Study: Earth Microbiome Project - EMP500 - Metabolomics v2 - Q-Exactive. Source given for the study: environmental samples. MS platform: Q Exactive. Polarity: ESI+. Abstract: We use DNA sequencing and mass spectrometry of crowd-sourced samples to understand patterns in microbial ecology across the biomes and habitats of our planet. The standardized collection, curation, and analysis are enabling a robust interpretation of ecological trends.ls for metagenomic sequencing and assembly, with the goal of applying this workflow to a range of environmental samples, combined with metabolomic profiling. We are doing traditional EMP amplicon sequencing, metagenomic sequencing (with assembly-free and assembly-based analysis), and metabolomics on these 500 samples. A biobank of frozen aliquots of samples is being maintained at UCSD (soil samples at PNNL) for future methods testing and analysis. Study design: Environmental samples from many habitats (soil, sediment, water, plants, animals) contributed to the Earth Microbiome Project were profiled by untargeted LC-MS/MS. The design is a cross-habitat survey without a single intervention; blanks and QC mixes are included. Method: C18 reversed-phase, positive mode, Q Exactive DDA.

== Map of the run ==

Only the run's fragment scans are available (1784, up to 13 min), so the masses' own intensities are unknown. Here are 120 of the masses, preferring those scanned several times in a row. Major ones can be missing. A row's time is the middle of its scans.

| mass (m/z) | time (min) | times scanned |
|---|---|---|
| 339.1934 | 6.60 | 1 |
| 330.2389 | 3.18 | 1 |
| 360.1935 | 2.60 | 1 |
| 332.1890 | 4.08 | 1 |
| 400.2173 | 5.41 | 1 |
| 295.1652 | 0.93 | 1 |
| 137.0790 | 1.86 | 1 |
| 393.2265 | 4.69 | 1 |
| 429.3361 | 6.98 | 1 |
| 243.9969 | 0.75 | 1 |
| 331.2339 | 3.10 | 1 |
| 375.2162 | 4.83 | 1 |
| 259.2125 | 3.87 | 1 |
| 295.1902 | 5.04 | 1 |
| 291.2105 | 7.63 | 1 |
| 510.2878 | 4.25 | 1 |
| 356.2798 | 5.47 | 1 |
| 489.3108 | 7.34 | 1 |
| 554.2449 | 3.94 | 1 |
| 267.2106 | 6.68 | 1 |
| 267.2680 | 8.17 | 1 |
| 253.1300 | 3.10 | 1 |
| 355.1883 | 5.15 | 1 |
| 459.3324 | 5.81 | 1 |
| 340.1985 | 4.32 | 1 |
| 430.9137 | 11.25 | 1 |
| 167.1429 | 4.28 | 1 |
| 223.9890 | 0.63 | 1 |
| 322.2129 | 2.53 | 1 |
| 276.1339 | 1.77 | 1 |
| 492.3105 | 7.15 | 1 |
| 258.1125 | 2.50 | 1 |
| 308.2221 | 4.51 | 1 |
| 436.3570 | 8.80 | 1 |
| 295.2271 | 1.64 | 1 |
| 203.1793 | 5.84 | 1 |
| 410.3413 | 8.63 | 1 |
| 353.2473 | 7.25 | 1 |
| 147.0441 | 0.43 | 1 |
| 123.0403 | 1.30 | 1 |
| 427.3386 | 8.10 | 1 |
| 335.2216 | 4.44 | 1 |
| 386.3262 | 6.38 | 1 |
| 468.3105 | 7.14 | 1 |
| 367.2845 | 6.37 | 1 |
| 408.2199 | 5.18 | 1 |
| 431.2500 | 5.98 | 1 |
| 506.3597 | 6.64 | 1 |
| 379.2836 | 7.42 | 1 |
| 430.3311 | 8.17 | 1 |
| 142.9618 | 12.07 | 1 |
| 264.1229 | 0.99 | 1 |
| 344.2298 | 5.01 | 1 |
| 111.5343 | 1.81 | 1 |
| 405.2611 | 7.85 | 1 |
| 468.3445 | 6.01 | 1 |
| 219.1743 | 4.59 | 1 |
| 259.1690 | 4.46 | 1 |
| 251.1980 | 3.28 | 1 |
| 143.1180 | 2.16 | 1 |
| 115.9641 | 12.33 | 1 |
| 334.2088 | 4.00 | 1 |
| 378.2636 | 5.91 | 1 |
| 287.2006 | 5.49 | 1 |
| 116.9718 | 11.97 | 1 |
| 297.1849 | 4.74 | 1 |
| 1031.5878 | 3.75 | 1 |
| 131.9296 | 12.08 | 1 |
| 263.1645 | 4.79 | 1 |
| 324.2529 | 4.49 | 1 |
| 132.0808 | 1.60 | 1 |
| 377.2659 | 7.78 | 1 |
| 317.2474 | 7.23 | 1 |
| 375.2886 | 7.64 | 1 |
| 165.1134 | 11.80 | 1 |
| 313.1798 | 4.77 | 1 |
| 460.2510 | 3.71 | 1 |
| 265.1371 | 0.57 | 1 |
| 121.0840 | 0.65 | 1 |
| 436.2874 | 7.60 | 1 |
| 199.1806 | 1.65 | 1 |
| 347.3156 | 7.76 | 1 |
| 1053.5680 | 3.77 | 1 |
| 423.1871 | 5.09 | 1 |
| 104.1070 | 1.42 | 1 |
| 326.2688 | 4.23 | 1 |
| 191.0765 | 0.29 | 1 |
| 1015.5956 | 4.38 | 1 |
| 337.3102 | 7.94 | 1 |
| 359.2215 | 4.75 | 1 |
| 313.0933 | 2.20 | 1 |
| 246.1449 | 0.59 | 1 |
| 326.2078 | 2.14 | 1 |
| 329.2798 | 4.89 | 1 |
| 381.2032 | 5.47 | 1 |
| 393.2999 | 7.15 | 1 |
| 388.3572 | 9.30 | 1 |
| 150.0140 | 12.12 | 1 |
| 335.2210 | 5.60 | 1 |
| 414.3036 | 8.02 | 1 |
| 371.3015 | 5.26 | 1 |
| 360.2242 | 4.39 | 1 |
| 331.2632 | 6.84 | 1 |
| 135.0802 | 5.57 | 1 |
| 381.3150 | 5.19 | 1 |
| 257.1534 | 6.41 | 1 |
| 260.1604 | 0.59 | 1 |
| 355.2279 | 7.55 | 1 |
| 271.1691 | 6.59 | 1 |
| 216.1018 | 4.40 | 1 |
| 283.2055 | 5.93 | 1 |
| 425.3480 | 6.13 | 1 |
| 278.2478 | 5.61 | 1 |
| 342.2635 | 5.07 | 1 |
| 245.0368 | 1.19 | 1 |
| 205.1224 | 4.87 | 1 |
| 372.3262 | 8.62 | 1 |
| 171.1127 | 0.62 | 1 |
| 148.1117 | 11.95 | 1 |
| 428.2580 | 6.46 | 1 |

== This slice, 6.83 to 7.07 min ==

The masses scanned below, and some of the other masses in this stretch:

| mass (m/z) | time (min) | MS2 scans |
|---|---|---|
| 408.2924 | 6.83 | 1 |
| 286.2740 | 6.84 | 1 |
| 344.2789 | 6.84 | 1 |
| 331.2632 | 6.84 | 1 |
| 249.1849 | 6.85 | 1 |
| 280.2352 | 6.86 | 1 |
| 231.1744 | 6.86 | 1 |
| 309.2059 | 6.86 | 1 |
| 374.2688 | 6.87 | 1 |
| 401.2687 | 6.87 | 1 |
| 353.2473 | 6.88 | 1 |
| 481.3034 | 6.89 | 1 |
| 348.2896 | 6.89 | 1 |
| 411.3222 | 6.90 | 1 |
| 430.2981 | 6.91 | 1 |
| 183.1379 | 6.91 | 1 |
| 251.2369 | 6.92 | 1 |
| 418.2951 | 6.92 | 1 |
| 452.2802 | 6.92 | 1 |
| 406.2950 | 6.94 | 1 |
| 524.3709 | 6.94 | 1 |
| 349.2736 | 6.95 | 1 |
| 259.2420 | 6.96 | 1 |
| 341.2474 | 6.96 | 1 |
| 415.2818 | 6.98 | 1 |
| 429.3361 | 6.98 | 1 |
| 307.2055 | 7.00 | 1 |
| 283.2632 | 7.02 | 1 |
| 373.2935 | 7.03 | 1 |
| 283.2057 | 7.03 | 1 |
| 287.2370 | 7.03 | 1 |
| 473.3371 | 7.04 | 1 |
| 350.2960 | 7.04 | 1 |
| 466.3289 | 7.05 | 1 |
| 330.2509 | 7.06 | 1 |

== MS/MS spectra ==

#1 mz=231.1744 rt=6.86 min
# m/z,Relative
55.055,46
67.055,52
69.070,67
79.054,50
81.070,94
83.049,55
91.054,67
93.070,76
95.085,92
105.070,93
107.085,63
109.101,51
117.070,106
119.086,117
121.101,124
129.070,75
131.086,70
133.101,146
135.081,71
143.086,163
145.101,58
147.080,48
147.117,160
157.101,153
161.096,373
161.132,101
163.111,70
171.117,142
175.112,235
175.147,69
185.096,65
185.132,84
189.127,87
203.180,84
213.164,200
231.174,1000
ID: Composition C16H23O+; not identified further. (p = 1.00).
Peak formulas, by exact mass:
m/z 55.055 C4H7+
m/z 67.055 C5H7+
m/z 69.070 C5H9+
m/z 79.054 C6H7+
m/z 81.070 C6H9+
m/z 83.049 C5H7O+
m/z 91.054 C7H7+
m/z 93.070 C7H9+
m/z 95.085 C7H11+
m/z 105.070 C8H9+
m/z 107.085 C8H11+
m/z 109.101 C8H13+
m/z 117.070 C9H9+
m/z 119.086 C9H11+
m/z 121.101 C9H13+
m/z 129.070 C10H9+
m/z 131.086 C10H11+
m/z 133.101 C10H13+
m/z 135.081 C9H11O+
m/z 143.086 C11H11+
m/z 145.101 C11H13+
m/z 147.080 C10H11O+
m/z 147.117 C11H15+
m/z 157.101 C12H13+
m/z 161.096 C11H13O+
m/z 161.132 C12H17+
m/z 163.111 C11H15O+
m/z 171.117 C13H15+
m/z 175.112 C12H15O+
m/z 175.147 C13H19+
m/z 185.132 C14H17+
m/z 189.127 C13H17O+
m/z 203.180 C15H23+
m/z 213.164 C16H21+
m/z 231.174 C16H23O+ precursor

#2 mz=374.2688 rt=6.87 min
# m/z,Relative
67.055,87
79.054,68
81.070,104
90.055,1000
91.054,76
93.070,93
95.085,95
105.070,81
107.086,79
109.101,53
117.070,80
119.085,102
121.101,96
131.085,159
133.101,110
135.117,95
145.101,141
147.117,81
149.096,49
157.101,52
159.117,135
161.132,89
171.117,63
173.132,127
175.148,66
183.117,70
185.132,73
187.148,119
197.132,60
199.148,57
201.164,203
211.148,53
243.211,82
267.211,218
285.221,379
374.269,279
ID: Level 3: C23H35NO3 | [M+H]+ | FA 20:5 amide of alanine or isomer. Class: N-acyl amide.
Peak formulas, by exact mass:
m/z 79.054 C6H7+
m/z 81.070 C6H9+
m/z 90.055 C3H8NO2+
m/z 91.054 C7H7+
m/z 93.070 C7H9+
m/z 95.085 C7H11+
m/z 105.070 C8H9+
m/z 107.086 C8H11+
m/z 109.101 C8H13+
m/z 117.070 C9H9+
m/z 119.085 C9H11+
m/z 121.101 C9H13+
m/z 131.085 C10H11+
m/z 133.101 C10H13+
m/z 135.117 C10H15+
m/z 145.101 C11H13+
m/z 147.117 C11H15+
m/z 149.096 C10H13O+
m/z 157.101 C12H13+
m/z 159.117 C12H15+
m/z 161.132 C12H17+
m/z 171.117 C13H15+
m/z 173.132 C13H17+
m/z 175.148 C13H19+
m/z 183.117 C14H15+
m/z 185.132 C14H17+
m/z 187.148 C14H19+
m/z 197.132 C15H17+
m/z 199.148 C15H19+
m/z 201.164 C15H21+
m/z 211.148 C16H19+
m/z 243.211 C18H27+
m/z 267.211 C20H27+
m/z 285.221 C20H29O+
m/z 374.269 C23H36NO3+ precursor

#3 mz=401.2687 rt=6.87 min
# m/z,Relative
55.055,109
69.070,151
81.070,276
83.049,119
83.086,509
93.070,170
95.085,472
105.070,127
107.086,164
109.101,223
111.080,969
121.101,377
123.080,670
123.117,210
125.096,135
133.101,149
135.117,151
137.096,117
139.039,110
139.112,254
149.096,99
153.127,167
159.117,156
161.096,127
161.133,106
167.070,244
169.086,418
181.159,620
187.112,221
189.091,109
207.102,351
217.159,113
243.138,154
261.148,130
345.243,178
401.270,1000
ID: Likely formula C25H36O4 ([M+H]+, ion C25H37O4+). (p = 0.82).
Peak formulas, by exact mass:
m/z 55.055 C4H7+
m/z 69.070 C5H9+
m/z 81.070 C6H9+
m/z 83.049 C5H7O+
m/z 83.086 C6H11+
m/z 93.070 C7H9+
m/z 95.085 C7H11+
m/z 105.070 C8H9+
m/z 107.086 C8H11+
m/z 109.101 C8H13+
m/z 111.080 C7H11O+
m/z 121.101 C9H13+
m/z 123.080 C8H11O+
m/z 123.117 C9H15+
m/z 125.096 C8H13O+
m/z 133.101 C10H13+
m/z 135.117 C10H15+
m/z 137.096 C9H13O+
m/z 139.039 C7H7O3+
m/z 139.112 C9H15O+
m/z 149.096 C10H13O+
m/z 153.127 C10H17O+
m/z 159.117 C12H15+
m/z 161.096 C11H13O+
m/z 161.133 C12H17+
m/z 167.070 C9H11O3+
m/z 169.086 C9H13O3+
m/z 181.159 C12H21O+
m/z 187.112 C13H15O+
m/z 189.091 C12H13O2+
m/z 207.102 C12H15O3+
m/z 217.159 C15H21O+
m/z 243.138 C16H19O2+
m/z 261.148 C16H21O3+
m/z 345.243 C22H33O3+
m/z 401.270 C25H37O4+ precursor
Possible structures for C25H36O4 [M+H]+ (probability):
CC(=CC(C)CC(C)C(=O)C(C)=CC(C)C)C=C(C)c1oc(=O)c(C)c(O)c1C (in silico) 0.17
CC=C(C)C(O)C(C)C=C(C)C=CCC(C)=CCc1oc(=O)c(CC)c(O)c1C 0.06
not listed 0.77

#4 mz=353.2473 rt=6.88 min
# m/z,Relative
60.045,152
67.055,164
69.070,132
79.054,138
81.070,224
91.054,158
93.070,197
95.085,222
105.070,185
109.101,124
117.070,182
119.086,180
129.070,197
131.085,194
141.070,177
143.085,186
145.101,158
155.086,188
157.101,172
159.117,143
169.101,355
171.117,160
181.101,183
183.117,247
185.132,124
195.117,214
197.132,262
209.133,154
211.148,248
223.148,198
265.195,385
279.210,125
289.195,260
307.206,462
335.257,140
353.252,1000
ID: Mass differences fit C2H6O to 307.206. Low-mass fragments fit 171.117 C13H15+, 169.101 C13H13+, 159.117 C12H15+, 157.101 C12H13+, 155.086 C12H11+, 145.101 C11H13+, 143.085 C11H11+, 141.070 C11H9+, 131.085 C10H11+, 129.070 C10H9+, 119.086 C9H11+, 117.070 C9H9+, 109.101 C8H13+, 105.070 C8H9+, 95.085 C7H11+, 93.070 C7H9+, 91.054 C7H7+, 81.070 C6H9+, 79.054 C6H7+, 69.070 C5H9+, 67.055 C5H7+, 60.045 C2H6NO+. Often a marker: 91.054 (benzyl or tropylium); isomers are possible. No formula scored well. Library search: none.

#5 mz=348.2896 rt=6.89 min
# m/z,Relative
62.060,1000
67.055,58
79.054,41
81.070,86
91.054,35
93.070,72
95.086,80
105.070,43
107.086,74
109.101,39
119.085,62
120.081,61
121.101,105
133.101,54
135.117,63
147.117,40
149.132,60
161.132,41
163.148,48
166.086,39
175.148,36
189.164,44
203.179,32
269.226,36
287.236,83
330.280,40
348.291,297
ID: Fragments are those of a N-acylethanolamine. Mass fits NAE 20:4, C22H37NO2, as [M+H]+.
Peak formulas, by exact mass:
m/z 62.060 C2H8NO+
m/z 67.055 C5H7+
m/z 79.054 C6H7+
m/z 81.070 C6H9+
m/z 93.070 C7H9+
m/z 95.086 C7H11+
m/z 105.070 C8H9+
m/z 107.086 C8H11+
m/z 119.085 C9H11+
m/z 120.081 C8H10N+
m/z 121.101 C9H13+
m/z 133.101 C10H13+
m/z 135.117 C10H15+
m/z 149.132 C11H17+
m/z 161.132 C12H17+
m/z 163.148 C12H19+
m/z 189.164 C14H21+
m/z 287.236 C20H31O+
m/z 330.280 C22H36NO+
m/z 348.291 C22H38NO2+ precursor

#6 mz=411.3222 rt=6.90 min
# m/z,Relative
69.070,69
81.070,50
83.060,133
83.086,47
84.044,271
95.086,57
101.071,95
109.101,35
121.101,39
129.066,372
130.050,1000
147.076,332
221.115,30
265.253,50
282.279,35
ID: Likely formula C23H42N2O4 ([M+H]+, ion C23H43N2O4+). (p = 0.99). Class: Carboxylic acids and derivatives.
Peak formulas, by exact mass:
m/z 69.070 C5H9+
m/z 81.070 C6H9+
m/z 83.060 C4H7N2+
m/z 83.086 C6H11+
m/z 84.044 C4H6NO+
m/z 95.086 C7H11+
m/z 101.071 C4H9N2O+
m/z 129.066 C5H9N2O2+
m/z 130.050 C5H8NO3+
m/z 147.076 C5H11N2O3+
m/z 265.253 C18H33O+

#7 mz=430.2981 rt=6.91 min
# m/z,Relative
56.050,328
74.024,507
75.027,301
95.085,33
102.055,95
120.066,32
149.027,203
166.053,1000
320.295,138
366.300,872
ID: Likely formula C23H43NO4S ([M+H]+, ion C23H44NO4S+). (p = 0.99). Class: Carboxylic acids and derivatives.
Peak formulas, by exact mass:
m/z 56.050 C3H6N+
m/z 74.024 C2H4NO2+
m/z 75.027 C3H7S+
m/z 102.055 C4H8NO2+
m/z 149.027 C5H9O3S+
m/z 166.053 C5H12NO3S+
m/z 320.295 C21H38NO+
m/z 366.300 C22H40NO3+

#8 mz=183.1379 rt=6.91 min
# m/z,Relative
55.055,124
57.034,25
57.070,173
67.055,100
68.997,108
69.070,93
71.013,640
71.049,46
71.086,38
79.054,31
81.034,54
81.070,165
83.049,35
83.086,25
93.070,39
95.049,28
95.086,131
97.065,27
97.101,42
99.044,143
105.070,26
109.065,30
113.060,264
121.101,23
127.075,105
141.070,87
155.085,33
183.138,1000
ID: Composition C11H19O2+; not identified further. (p = 1.00).
Peak formulas, by exact mass:
m/z 55.055 C4H7+
m/z 57.070 C4H9+
m/z 67.055 C5H7+
m/z 68.997 C3HO2+
m/z 69.070 C5H9+
m/z 71.013 C3H3O2+
m/z 71.049 C4H7O+
m/z 71.086 C5H11+
m/z 79.054 C6H7+
m/z 81.034 C5H5O+
m/z 81.070 C6H9+
m/z 83.049 C5H7O+
m/z 93.070 C7H9+
m/z 95.049 C6H7O+
m/z 95.086 C7H11+
m/z 97.065 C6H9O+
m/z 97.101 C7H13+
m/z 99.044 C5H7O2+
m/z 105.070 C8H9+
m/z 109.065 C7H9O+
m/z 113.060 C6H9O2+
m/z 127.075 C7H11O2+
m/z 183.138 C11H19O2+ precursor

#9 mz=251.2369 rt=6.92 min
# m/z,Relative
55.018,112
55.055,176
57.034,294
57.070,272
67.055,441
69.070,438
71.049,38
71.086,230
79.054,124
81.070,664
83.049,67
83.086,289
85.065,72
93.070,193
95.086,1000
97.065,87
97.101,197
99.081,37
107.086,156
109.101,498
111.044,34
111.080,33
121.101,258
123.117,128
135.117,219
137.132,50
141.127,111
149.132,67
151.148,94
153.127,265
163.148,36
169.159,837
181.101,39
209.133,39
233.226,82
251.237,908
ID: Likely formula C17H30O ([M+H]+, ion C17H31O+). (p = 0.85). Class: Organooxygen compounds.
Peak formulas, by exact mass:
m/z 55.018 C3H3O+
m/z 55.055 C4H7+
m/z 57.034 C3H5O+
m/z 57.070 C4H9+
m/z 67.055 C5H7+
m/z 69.070 C5H9+
m/z 71.086 C5H11+
m/z 79.054 C6H7+
m/z 81.070 C6H9+
m/z 83.049 C5H7O+
m/z 83.086 C6H11+
m/z 85.065 C5H9O+
m/z 93.070 C7H9+
m/z 95.086 C7H11+
m/z 97.065 C6H9O+
m/z 97.101 C7H13+
m/z 107.086 C8H11+
m/z 109.101 C8H13+
m/z 121.101 C9H13+
m/z 123.117 C9H15+
m/z 135.117 C10H15+
m/z 137.132 C10H17+
m/z 141.127 C9H17O+
m/z 149.132 C11H17+
m/z 151.148 C11H19+
m/z 153.127 C10H17O+
m/z 169.159 C11H21O+
m/z 233.226 C17H29+
m/z 251.237 C17H31O+ precursor
Possible structures for C17H30O [M+H]+ (probability):
CCCCCCCCC(=O)C=CC1CCCCC1 (in silico) 0.11
not listed 0.89

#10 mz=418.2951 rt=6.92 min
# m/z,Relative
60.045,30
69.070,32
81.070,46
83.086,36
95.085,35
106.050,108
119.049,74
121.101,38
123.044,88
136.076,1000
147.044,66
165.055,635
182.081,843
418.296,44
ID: Likely formula C25H39NO4 ([M+H]+, ion C25H40NO4+). (p = 0.96). Class: Carboxylic acids and derivatives.
Peak formulas, by exact mass:
m/z 81.070 C6H9+
m/z 106.050 C3H8NO3+
m/z 119.049 C8H7O+
m/z 123.044 C7H7O2+
m/z 136.076 C8H10NO+
m/z 147.044 C9H7O2+
m/z 165.055 C9H9O3+
m/z 182.081 C9H12NO3+
m/z 418.296 C25H40NO4+ precursor

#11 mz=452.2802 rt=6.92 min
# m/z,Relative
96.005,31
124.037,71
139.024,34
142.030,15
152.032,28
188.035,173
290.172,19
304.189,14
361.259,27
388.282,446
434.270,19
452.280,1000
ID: Elutes with scan 7, and the two masses fit one molecule, C23H43NO4S, as [M+H]+ there and [M+Na]+ here. That would make the ion C23H43NNaO4S+.
Peak formulas, by exact mass:
m/z 96.005 C2H3NNaO2+
m/z 124.037 C4H7NNaO2+
m/z 152.032 C5H7NNaO3+
m/z 290.172 C15H25NNaO3+
m/z 388.282 C22H39NNaO3+
m/z 434.270 C23H41NNaO3S+
m/z 452.280 C23H43NNaO4S+ precursor

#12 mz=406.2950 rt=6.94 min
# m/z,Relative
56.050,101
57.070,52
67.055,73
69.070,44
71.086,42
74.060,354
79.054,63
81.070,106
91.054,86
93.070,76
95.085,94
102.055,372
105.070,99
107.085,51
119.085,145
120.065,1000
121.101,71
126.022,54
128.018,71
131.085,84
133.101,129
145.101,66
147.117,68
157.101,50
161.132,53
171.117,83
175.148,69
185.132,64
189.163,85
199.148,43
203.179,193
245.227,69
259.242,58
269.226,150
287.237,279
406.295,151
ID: Likely formula C24H39NO4 ([M+H]+, ion C24H40NO4+). (p = 0.96). Class: Carboxylic acids and derivatives.
Peak formulas, by exact mass:
m/z 56.050 C3H6N+
m/z 57.070 C4H9+
m/z 67.055 C5H7+
m/z 69.070 C5H9+
m/z 71.086 C5H11+
m/z 74.060 C3H8NO+
m/z 79.054 C6H7+
m/z 81.070 C6H9+
m/z 91.054 C7H7+
m/z 93.070 C7H9+
m/z 95.085 C7H11+
m/z 102.055 C4H8NO2+
m/z 105.070 C8H9+
m/z 107.085 C8H11+
m/z 119.085 C9H11+
m/z 120.065 C4H10NO3+
m/z 121.101 C9H13+
m/z 131.085 C10H11+
m/z 133.101 C10H13+
m/z 145.101 C11H13+
m/z 147.117 C11H15+
m/z 157.101 C12H13+
m/z 161.132 C12H17+
m/z 171.117 C13H15+
m/z 175.148 C13H19+
m/z 185.132 C14H17+
m/z 189.163 C14H21+
m/z 199.148 C15H19+
m/z 203.179 C15H23+
m/z 245.227 C18H29+
m/z 259.242 C19H31+
m/z 269.226 C20H29+
m/z 287.237 C20H31O+
m/z 406.295 C24H40NO4+ precursor

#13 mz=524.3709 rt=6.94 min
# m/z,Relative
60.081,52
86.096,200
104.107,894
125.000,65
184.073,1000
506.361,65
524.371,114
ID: Level 3: LPC 18:0 | C26H54NO7P | [M+H]+.
Peak formulas, by exact mass:
m/z 60.081 C3H10N+
m/z 86.096 C5H12N+
m/z 104.107 C5H14NO+
m/z 125.000 C2H6O4P+
m/z 184.073 C5H15NO4P+
m/z 506.361 C26H53NO6P+
m/z 524.371 C26H55NO7P+ precursor

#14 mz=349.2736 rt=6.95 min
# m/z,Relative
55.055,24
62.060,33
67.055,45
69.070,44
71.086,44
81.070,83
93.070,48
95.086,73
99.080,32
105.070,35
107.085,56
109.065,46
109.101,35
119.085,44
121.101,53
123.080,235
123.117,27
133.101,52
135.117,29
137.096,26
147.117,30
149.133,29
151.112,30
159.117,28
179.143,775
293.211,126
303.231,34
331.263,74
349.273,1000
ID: Composition C22H37O3+; not identified further. (p = 1.00).
Peak formulas, by exact mass:
m/z 67.055 C5H7+
m/z 69.070 C5H9+
m/z 71.086 C5H11+
m/z 81.070 C6H9+
m/z 93.070 C7H9+
m/z 95.086 C7H11+
m/z 99.080 C6H11O+
m/z 105.070 C8H9+
m/z 107.085 C8H11+
m/z 109.065 C7H9O+
m/z 109.101 C8H13+
m/z 119.085 C9H11+
m/z 121.101 C9H13+
m/z 123.080 C8H11O+
m/z 133.101 C10H13+
m/z 179.143 C12H19O+
m/z 293.211 C18H29O3+
m/z 331.263 C22H35O2+
m/z 349.273 C22H37O3+ precursor

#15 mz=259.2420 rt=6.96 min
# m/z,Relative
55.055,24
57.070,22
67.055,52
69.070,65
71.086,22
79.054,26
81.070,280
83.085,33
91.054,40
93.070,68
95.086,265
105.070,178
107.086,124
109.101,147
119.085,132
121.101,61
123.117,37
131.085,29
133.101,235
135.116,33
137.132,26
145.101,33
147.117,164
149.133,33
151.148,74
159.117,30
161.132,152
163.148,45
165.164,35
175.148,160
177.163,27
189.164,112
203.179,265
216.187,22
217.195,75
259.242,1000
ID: Composition C19H31+; not identified further. (p = 1.00).
Peak formulas, by exact mass:
m/z 55.055 C4H7+
m/z 57.070 C4H9+
m/z 67.055 C5H7+
m/z 69.070 C5H9+
m/z 71.086 C5H11+
m/z 79.054 C6H7+
m/z 81.070 C6H9+
m/z 83.085 C6H11+
m/z 91.054 C7H7+
m/z 93.070 C7H9+
m/z 95.086 C7H11+
m/z 105.070 C8H9+
m/z 107.086 C8H11+
m/z 109.101 C8H13+
m/z 119.085 C9H11+
m/z 121.101 C9H13+
m/z 123.117 C9H15+
m/z 131.085 C10H11+
m/z 133.101 C10H13+
m/z 135.116 C10H15+
m/z 137.132 C10H17+
m/z 145.101 C11H13+
m/z 147.117 C11H15+
m/z 149.133 C11H17+
m/z 151.148 C11H19+
m/z 159.117 C12H15+
m/z 161.132 C12H17+
m/z 163.148 C12H19+
m/z 165.164 C12H21+
m/z 175.148 C13H19+
m/z 177.163 C13H21+
m/z 189.164 C14H21+
m/z 203.179 C15H23+
m/z 217.195 C16H25+
m/z 259.242 C19H31+ precursor

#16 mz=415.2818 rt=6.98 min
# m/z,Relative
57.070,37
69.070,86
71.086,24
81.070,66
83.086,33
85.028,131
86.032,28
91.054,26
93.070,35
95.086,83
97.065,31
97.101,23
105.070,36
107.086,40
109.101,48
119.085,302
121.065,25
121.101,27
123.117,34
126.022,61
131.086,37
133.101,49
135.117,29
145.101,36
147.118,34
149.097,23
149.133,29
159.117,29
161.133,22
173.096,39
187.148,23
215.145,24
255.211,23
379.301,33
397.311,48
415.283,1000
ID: Likely formula C24H40O4 ([M+Na]+, ion C24H40NaO4+). (p = 0.95).
Peak formulas, by exact mass:
m/z 57.070 C4H9+
m/z 69.070 C5H9+
m/z 71.086 C5H11+
m/z 81.070 C6H9+
m/z 83.086 C6H11+
m/z 85.028 C4H5O2+
m/z 91.054 C7H7+
m/z 93.070 C7H9+
m/z 95.086 C7H11+
m/z 97.065 C6H9O+
m/z 97.101 C7H13+
m/z 105.070 C8H9+
m/z 107.086 C8H11+
m/z 109.101 C8H13+
m/z 119.085 C9H11+
m/z 121.065 C8H9O+
m/z 121.101 C9H13+
m/z 123.117 C9H15+
m/z 131.086 C10H11+
m/z 133.101 C10H13+
m/z 135.117 C10H15+
m/z 145.101 C11H13+
m/z 147.118 C11H15+
m/z 149.097 C10H13O+
m/z 149.133 C11H17+
m/z 159.117 C12H15+
m/z 161.133 C12H17+
m/z 173.096 C12H13O+
m/z 187.148 C14H19+
m/z 255.211 C19H27+
m/z 415.283 C24H40NaO4+ precursor
Possible structures for C24H40O4 [M+Na]+ (probability):
COC(=O)CC(=O)CCCCC1C(=O)CCC1CCCCCCCC=C(C)C 0.07
Isodeoxycholic acid, CC(CCC(=O)O)C1CCC2C3C(O)CC4CCCCC4(C)C3CC(O)C12C 0.03
CC(CCC(=O)O)C1CCC2C3CCC4(O)CC(O)CCC4(C)C3CCC12C 0.03
not listed 0.87

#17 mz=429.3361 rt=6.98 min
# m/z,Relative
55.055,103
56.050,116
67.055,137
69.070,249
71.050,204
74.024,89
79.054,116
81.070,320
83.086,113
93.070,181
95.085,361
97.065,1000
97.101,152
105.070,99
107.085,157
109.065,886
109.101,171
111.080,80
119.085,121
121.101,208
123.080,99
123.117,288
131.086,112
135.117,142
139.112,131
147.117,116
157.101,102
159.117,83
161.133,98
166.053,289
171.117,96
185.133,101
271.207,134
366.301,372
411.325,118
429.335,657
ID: Likely formula C28H44O3 ([M+H]+, ion C28H45O3+). (p = 0.94). Class: Steroids and steroid derivatives.
Peak formulas, by exact mass:
m/z 55.055 C4H7+
m/z 67.055 C5H7+
m/z 69.070 C5H9+
m/z 71.050 C4H7O+
m/z 79.054 C6H7+
m/z 81.070 C6H9+
m/z 83.086 C6H11+
m/z 93.070 C7H9+
m/z 95.085 C7H11+
m/z 97.065 C6H9O+
m/z 97.101 C7H13+
m/z 105.070 C8H9+
m/z 107.085 C8H11+
m/z 109.065 C7H9O+
m/z 109.101 C8H13+
m/z 111.080 C7H11O+
m/z 119.085 C9H11+
m/z 121.101 C9H13+
m/z 123.080 C8H11O+
m/z 123.117 C9H15+
m/z 131.086 C10H11+
m/z 135.117 C10H15+
m/z 139.112 C9H15O+
m/z 147.117 C11H15+
m/z 157.101 C12H13+
m/z 159.117 C12H15+
m/z 161.133 C12H17+
m/z 171.117 C13H15+
m/z 185.133 C14H17+
m/z 271.207 C19H27O+
m/z 411.325 C28H43O2+
m/z 429.335 C28H45O3+ precursor

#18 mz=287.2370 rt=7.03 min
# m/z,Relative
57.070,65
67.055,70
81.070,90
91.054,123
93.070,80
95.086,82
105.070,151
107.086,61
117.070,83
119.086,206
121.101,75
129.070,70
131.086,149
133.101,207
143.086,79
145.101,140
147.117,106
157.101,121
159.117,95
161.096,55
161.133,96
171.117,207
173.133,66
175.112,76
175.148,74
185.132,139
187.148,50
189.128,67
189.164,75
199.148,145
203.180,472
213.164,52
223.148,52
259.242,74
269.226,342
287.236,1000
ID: Composition C20H31O+; not identified further. (p = 1.00).
Peak formulas, by exact mass:
m/z 57.070 C4H9+
m/z 67.055 C5H7+
m/z 81.070 C6H9+
m/z 91.054 C7H7+
m/z 93.070 C7H9+
m/z 95.086 C7H11+
m/z 105.070 C8H9+
m/z 107.086 C8H11+
m/z 117.070 C9H9+
m/z 119.086 C9H11+
m/z 121.101 C9H13+
m/z 129.070 C10H9+
m/z 131.086 C10H11+
m/z 133.101 C10H13+
m/z 143.086 C11H11+
m/z 145.101 C11H13+
m/z 147.117 C11H15+
m/z 157.101 C12H13+
m/z 159.117 C12H15+
m/z 161.096 C11H13O+
m/z 161.133 C12H17+
m/z 171.117 C13H15+
m/z 173.133 C13H17+
m/z 175.112 C12H15O+
m/z 175.148 C13H19+
m/z 185.132 C14H17+
m/z 187.148 C14H19+
m/z 189.128 C13H17O+
m/z 189.164 C14H21+
m/z 199.148 C15H19+
m/z 203.180 C15H23+
m/z 213.164 C16H21+
m/z 259.242 C19H31+
m/z 269.226 C20H29+
m/z 287.236 C20H31O+ precursor

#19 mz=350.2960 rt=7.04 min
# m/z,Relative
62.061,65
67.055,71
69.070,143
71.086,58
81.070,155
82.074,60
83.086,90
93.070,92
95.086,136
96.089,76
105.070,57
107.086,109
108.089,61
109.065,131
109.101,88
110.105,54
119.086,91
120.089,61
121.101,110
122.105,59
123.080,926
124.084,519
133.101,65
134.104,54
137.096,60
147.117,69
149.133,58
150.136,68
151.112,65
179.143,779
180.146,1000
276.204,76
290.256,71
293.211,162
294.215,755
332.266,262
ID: Low-mass fragments fit 149.133 C11H17+, 147.117 C11H15+, 137.096 C9H13O+, 133.101 C10H13+, 123.080 C8H11O+, 121.101 C9H13+, 119.086 C9H11+, 109.101 C8H13+, 109.065 C7H9O+, 107.086 C8H11+, 105.070 C8H9+, 95.086 C7H11+, 93.070 C7H9+, 83.086 C6H11+, 81.070 C6H9+, 71.086 C5H11+, 69.070 C5H9+, 67.055 C5H7+, 62.061 C2H8NO+. No formula scored well. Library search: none.

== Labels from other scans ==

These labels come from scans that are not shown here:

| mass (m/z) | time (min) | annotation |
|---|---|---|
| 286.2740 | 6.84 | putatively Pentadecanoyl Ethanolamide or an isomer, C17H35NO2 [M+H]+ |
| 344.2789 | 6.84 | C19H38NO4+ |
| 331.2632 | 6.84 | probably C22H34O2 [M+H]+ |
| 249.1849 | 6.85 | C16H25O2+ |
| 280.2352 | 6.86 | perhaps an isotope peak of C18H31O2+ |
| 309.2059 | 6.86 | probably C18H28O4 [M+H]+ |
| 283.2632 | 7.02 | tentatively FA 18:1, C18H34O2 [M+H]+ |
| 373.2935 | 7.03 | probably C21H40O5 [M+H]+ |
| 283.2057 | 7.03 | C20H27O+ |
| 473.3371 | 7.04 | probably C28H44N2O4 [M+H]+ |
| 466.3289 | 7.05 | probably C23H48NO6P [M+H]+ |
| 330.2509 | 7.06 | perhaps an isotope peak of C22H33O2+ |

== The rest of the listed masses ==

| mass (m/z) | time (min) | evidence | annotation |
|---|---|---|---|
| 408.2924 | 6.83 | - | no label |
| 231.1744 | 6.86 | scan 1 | C16H23O+ |
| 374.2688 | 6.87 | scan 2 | tentatively FA 20:5 amide of alanine or an isomer, C23H35NO3 [M+H]+ |
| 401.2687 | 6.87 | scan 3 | probably C25H36O4 [M+H]+ |
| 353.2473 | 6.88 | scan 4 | no label |
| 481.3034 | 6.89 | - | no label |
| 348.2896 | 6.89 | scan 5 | NAE 20:4, C22H37NO2 [M+H]+ |
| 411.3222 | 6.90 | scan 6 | probably C23H42N2O4 [M+H]+ |
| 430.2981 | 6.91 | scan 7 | probably C23H43NO4S [M+H]+ |
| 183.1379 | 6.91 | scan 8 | C11H19O2+ |
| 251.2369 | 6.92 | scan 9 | probably C17H30O [M+H]+ |
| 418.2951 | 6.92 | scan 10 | probably C25H39NO4 [M+H]+ |
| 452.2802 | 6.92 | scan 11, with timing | probably [M+Na]+ of the molecule that gives 430.2981 (C23H43NO4S) |
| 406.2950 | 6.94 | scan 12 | probably C24H39NO4 [M+H]+ |
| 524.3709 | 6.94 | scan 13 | LPC 18:0, C26H54NO7P [M+H]+ |
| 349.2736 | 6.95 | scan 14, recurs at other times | C22H37O3+ (perhaps background, or a peak's tail) |
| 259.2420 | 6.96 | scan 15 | C19H31+ |
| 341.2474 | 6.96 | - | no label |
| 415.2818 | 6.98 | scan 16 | probably C24H40O4 [M+Na]+ |
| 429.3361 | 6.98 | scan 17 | probably C28H44O3 [M+H]+ |
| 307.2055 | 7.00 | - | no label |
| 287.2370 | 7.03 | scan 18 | C20H31O+ |
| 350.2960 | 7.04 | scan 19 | no label |

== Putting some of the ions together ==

- At 6.91 min, 2 masses probably come from one molecule, C23H43NO4S: 430.2981 [M+H]+ and 452.2802 [M+Na]+.